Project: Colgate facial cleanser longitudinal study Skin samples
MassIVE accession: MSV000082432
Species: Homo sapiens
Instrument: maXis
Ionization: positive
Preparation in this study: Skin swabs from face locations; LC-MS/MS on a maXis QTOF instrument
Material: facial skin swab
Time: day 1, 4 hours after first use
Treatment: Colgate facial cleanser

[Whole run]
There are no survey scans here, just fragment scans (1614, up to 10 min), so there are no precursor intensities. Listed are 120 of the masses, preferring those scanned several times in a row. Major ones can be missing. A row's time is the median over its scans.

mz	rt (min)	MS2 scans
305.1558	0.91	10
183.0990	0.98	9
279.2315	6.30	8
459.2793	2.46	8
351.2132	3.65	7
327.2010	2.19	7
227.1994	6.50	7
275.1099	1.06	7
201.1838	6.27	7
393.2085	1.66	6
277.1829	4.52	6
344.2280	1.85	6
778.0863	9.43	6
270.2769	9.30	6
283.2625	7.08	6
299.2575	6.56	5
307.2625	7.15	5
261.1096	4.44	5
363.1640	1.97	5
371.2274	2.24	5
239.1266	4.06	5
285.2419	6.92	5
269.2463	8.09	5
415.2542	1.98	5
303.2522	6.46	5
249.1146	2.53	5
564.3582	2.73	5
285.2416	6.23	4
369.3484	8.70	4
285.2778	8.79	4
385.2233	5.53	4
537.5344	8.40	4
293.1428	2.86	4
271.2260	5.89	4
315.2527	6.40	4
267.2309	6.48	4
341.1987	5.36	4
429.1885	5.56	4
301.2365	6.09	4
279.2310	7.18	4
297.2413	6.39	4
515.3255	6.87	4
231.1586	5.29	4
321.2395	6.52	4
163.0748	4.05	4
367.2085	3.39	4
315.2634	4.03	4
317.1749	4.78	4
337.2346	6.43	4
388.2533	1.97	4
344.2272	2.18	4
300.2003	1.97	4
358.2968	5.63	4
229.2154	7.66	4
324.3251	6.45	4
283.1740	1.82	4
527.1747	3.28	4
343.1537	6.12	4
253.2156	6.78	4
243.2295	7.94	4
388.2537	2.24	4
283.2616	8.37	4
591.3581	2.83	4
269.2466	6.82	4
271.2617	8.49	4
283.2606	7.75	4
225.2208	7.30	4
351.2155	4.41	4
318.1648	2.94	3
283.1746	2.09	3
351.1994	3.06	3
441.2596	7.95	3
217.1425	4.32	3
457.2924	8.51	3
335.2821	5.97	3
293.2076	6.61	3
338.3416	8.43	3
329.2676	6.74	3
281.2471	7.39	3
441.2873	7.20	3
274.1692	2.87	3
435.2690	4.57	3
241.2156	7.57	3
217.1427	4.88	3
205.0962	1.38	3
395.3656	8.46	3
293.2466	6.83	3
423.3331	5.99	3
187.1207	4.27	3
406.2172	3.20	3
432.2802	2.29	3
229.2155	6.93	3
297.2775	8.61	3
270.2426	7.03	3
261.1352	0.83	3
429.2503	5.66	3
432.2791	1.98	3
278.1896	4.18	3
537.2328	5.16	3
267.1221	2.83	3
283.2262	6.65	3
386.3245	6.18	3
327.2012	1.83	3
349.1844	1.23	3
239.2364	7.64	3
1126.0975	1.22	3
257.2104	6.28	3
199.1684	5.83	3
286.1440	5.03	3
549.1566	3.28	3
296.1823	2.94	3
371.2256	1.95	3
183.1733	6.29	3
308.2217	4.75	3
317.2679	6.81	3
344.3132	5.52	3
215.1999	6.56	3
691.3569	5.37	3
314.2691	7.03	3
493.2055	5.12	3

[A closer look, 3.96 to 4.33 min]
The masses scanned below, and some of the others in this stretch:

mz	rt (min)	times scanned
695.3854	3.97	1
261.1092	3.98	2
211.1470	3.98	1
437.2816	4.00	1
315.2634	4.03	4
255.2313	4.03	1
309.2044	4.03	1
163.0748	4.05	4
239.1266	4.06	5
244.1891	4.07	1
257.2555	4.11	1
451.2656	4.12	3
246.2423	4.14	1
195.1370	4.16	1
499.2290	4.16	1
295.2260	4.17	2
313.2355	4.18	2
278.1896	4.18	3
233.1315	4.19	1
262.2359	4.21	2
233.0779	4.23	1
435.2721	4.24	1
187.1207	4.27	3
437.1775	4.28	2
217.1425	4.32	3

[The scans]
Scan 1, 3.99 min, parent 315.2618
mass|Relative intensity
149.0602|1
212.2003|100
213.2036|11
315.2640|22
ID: Tentatively 2-[3-(decanoylamino)propyl-dimethylazaniumyl]acetate, CCCCCCCCCC(=O)NCCC[N+](C)(C)CC(=O)[O-] (C17H34N2O3, [M+H]+). Confidence 0.68.
Peak assignments: 212.2003: C13H26NO+ | 315.2640: C17H35N2O3+ (precursor)
Chance of each structure for C17H34N2O3 [M+H]+: 2-[3-(decanoylamino)propyl-dimethylazaniumyl]acetate, CCCCCCCCCC(=O)NCCC[N+](C)(C)CC(=O)[O-]: 0.68 | other: 0.32

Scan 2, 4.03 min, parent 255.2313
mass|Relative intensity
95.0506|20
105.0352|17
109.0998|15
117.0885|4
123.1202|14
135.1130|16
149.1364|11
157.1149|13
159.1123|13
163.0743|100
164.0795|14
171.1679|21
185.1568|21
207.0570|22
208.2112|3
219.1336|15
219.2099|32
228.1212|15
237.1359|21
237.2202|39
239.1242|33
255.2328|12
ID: C16H31O2+; most likely C16H30O2 as [M+H]+. No structure assigned. Some main peaks are unassigned, so the spectrum may be mixed.

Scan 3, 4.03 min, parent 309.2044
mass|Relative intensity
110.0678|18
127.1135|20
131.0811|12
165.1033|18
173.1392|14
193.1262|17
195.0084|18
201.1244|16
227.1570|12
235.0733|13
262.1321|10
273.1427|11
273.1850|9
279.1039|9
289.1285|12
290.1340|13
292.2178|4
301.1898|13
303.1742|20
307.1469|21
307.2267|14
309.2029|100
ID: Tentative composition C18H29O4+. A better scan would help confirm this. Some main peaks are unassigned, so the spectrum may be mixed.

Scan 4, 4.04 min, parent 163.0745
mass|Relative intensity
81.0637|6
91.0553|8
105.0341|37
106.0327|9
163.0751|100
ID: Composition C10H11O2+; not identified further. May be an in-source fragment. Confidence 0.92.
Peak assignments: 91.0553: C7H7+ (C3H4O2 lost) | 105.0341: C7H5O+ (C3H6O lost) | 163.0751: C10H11O2+ (precursor)

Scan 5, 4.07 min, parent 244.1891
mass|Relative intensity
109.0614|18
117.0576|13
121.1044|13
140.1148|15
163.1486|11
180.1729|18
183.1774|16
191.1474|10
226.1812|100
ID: C13H26NO3+; most likely C13H25NO3 as [M+H]+. No structure assigned. Confidence 0.93.
Peak assignments: 163.1486: C12H19+ | 180.1729: C12H22N+ (CH2O2 + H2O lost) | 226.1812: C13H24NO2+ (H2O lost)

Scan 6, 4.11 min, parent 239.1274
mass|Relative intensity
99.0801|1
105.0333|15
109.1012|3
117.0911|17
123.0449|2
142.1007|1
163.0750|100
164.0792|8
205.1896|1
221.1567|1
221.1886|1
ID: C13H19O4+; most likely C13H18O4 as [M+H]+. No structure assigned. Confidence 0.98.
Peak assignments: 105.0333: C7H5O+ | 117.0911: C6H13O2+ | 163.0750: C10H11O2+ (C3H8O2 lost)

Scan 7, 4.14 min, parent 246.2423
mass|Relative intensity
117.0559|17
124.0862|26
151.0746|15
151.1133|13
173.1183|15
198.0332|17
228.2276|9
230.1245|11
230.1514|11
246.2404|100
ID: Tentative composition C14H32NO2+.

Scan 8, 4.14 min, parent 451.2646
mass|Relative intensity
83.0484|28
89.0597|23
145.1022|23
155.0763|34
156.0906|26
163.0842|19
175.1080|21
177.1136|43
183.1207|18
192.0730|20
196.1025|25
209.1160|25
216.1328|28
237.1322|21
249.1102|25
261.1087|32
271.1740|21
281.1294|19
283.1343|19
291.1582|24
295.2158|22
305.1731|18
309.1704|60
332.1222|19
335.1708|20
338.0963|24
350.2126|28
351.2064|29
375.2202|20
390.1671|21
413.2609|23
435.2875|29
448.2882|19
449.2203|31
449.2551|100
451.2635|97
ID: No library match. No confident formula. Small ions: 145.1022 C11H13+, 89.0597 C4H9O2+. Possible markers: 89.0597 (polyethylene glycol unit).

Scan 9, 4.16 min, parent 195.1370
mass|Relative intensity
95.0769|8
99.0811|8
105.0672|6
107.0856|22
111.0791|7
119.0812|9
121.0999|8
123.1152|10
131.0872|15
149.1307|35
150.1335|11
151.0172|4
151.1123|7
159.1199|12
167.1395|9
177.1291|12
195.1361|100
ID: C12H19O2+; most likely C12H18O2 as [M+H]+. No structure assigned.

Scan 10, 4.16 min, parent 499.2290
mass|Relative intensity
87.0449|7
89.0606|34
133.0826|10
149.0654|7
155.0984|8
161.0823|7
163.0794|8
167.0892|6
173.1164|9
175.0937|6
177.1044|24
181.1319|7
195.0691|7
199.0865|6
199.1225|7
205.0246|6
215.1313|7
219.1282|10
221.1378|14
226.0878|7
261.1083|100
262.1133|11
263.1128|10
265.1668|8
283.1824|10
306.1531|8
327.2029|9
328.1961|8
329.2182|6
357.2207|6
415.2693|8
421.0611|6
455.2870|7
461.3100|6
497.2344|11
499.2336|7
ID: Tentative composition C26H36NaO8+. A better scan would help confirm this. Confidence 0.89.
Peak assignments: 87.0449: C4H7O2+ | 89.0606: C4H9O2+ | 173.1164: C9H17O3+ | 221.1378: C10H21O5+ | 261.1083: C13H18NaO4+ | 327.2029: C14H31O8+ | 357.2207: C24H30NaO+ | 499.2336: C26H36NaO8+ (precursor)

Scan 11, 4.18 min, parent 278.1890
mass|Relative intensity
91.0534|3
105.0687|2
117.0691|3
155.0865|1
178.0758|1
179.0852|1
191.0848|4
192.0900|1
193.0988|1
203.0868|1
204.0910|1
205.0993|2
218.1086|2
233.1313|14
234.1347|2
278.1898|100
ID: Composition C20H24N+; not identified further. Confidence 1.00.
Peak assignments: 91.0534: C7H7+ | 105.0687: C8H9+ | 117.0691: C9H9+ | 155.0865: C12H11+ | 179.0852: C14H11+ (C6H13N lost) | 191.0848: C15H11+ (C5H13N lost) | 205.0993: C16H13+ (C4H11N lost) | 233.1313: C18H17+ (C2H7N lost) | 278.1898: C20H24N+ (precursor)

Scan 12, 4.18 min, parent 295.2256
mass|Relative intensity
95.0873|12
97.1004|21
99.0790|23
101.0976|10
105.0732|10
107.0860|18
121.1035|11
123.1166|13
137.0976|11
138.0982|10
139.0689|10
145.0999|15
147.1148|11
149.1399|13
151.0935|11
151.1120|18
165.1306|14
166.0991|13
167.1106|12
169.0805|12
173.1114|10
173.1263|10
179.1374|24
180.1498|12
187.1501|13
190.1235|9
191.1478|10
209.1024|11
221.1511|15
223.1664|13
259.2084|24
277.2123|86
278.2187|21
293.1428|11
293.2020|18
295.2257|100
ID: Composition C18H31O3+; not identified further.

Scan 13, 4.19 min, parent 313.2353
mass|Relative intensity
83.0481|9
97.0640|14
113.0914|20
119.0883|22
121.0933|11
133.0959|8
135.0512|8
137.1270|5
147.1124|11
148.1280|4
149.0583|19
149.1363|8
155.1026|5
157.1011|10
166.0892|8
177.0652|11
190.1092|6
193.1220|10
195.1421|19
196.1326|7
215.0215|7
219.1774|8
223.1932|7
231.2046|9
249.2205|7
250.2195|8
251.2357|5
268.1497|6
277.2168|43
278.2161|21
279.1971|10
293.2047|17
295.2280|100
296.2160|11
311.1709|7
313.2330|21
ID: Tentative composition C18H33O4+. Confidence 0.60.
Peak assignments: 83.0481: C5H7O+ | 97.0640: C6H9O+ | 149.0583: C9H9O2+ | 157.1011: C12H13+ | 249.2205: C17H29O+ (CH2O2 + H2O lost) | 251.2357: C17H31O+ (CH2O3 lost) | 277.2168: C18H29O2+ (2 H2O lost) | 279.1971: C17H27O3+ | 295.2280: C18H31O3+ (H2O lost)

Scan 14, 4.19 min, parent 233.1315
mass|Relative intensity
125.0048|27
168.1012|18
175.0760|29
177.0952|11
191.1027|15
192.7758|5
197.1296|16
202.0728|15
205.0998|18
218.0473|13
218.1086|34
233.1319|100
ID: Composition C18H17+; not identified further. A better scan would help confirm this.

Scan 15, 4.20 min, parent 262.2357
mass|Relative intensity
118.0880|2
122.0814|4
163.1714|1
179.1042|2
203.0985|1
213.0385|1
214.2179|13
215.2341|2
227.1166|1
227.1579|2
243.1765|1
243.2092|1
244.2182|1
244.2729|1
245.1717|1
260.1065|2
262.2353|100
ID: Composition C14H32NO3+; not identified further. A better scan would help confirm this. Confidence 0.93.
Peak assignments: 122.0814: C4H12NO3+ | 214.2179: C13H28NO+ (CH4O2 lost) | 262.2353: C14H32NO3+ (precursor)
Chance of each structure for C14H31NO3 [M+H]+: N,N-bis(2-hydroxyethyl)decan-1-amine oxide, CCCCCCCCCC[N+]([O-])(CCO)CCO: 0.14 | other: 0.86

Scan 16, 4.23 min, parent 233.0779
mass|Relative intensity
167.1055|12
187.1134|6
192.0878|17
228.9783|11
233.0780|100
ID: Tentative composition C11H14NaO4+.

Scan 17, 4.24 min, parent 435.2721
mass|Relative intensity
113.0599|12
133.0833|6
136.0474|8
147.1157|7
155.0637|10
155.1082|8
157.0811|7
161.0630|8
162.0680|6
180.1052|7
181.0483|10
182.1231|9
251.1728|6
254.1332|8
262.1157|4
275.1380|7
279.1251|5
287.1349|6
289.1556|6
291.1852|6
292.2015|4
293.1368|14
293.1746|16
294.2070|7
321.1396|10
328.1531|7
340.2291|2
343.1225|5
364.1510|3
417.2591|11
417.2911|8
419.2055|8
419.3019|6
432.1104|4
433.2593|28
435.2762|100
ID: Tentative composition C25H39O6+. A better scan would help confirm this.

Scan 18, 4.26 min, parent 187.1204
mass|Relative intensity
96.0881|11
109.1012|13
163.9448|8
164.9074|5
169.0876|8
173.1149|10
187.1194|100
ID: Composition C10H16N2Na+; not identified further. Another ion of the same compound would help confirm this.

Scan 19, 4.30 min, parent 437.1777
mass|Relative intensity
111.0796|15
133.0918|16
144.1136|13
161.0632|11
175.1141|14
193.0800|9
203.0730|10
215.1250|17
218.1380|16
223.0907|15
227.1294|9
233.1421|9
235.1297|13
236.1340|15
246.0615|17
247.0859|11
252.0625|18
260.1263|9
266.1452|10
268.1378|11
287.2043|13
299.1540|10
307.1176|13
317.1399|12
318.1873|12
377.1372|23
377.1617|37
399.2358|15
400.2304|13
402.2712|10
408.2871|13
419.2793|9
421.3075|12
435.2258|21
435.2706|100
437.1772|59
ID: Tentative composition C20H30NaO9+. A better scan would help confirm this. Some main peaks are unassigned, so the spectrum may be mixed.

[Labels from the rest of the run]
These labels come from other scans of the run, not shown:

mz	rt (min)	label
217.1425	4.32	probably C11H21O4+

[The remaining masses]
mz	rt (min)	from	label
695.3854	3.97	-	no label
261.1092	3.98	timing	probably [M+Na]+ of the molecule that gives 239.1266 (C13H18O4)
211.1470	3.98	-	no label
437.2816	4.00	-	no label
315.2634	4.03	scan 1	tentatively 2-[3-(decanoylamino)propyl-dimethylazaniumyl]acetate, C17H34N2O3 [M+H]+, usually a lab contaminant
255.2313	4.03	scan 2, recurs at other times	probably C16H30O2 [M+H]+ (the spectrum may be mixed) (perhaps background, or a peak's tail)
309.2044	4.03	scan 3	tentatively C18H29O4+ (the spectrum may be mixed)
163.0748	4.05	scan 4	C10H11O2+
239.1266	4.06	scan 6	probably C13H18O4 [M+H]+
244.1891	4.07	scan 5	probably C13H25NO3 [M+H]+
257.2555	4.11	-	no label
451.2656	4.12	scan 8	no label
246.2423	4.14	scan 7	tentatively C14H32NO2+
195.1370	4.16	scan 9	probably C12H18O2 [M+H]+
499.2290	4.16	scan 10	tentatively C26H36NaO8+
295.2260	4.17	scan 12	probably C18H31O3+
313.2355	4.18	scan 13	tentatively C18H33O4+
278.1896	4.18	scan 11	C20H24N+
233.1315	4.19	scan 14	probably C18H17+
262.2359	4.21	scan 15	probably C14H32NO3+
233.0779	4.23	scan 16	tentatively C11H14NaO4+
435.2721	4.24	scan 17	tentatively C25H39O6+
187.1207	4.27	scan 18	probably C10H16N2Na+
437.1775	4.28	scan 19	tentatively C20H30NaO9+ (the spectrum may be mixed)

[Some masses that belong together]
- At 4.06 min, 2 masses probably come from one molecule, C13H18O4: 239.1266 [M+H]+ and 261.1092 [M+Na]+.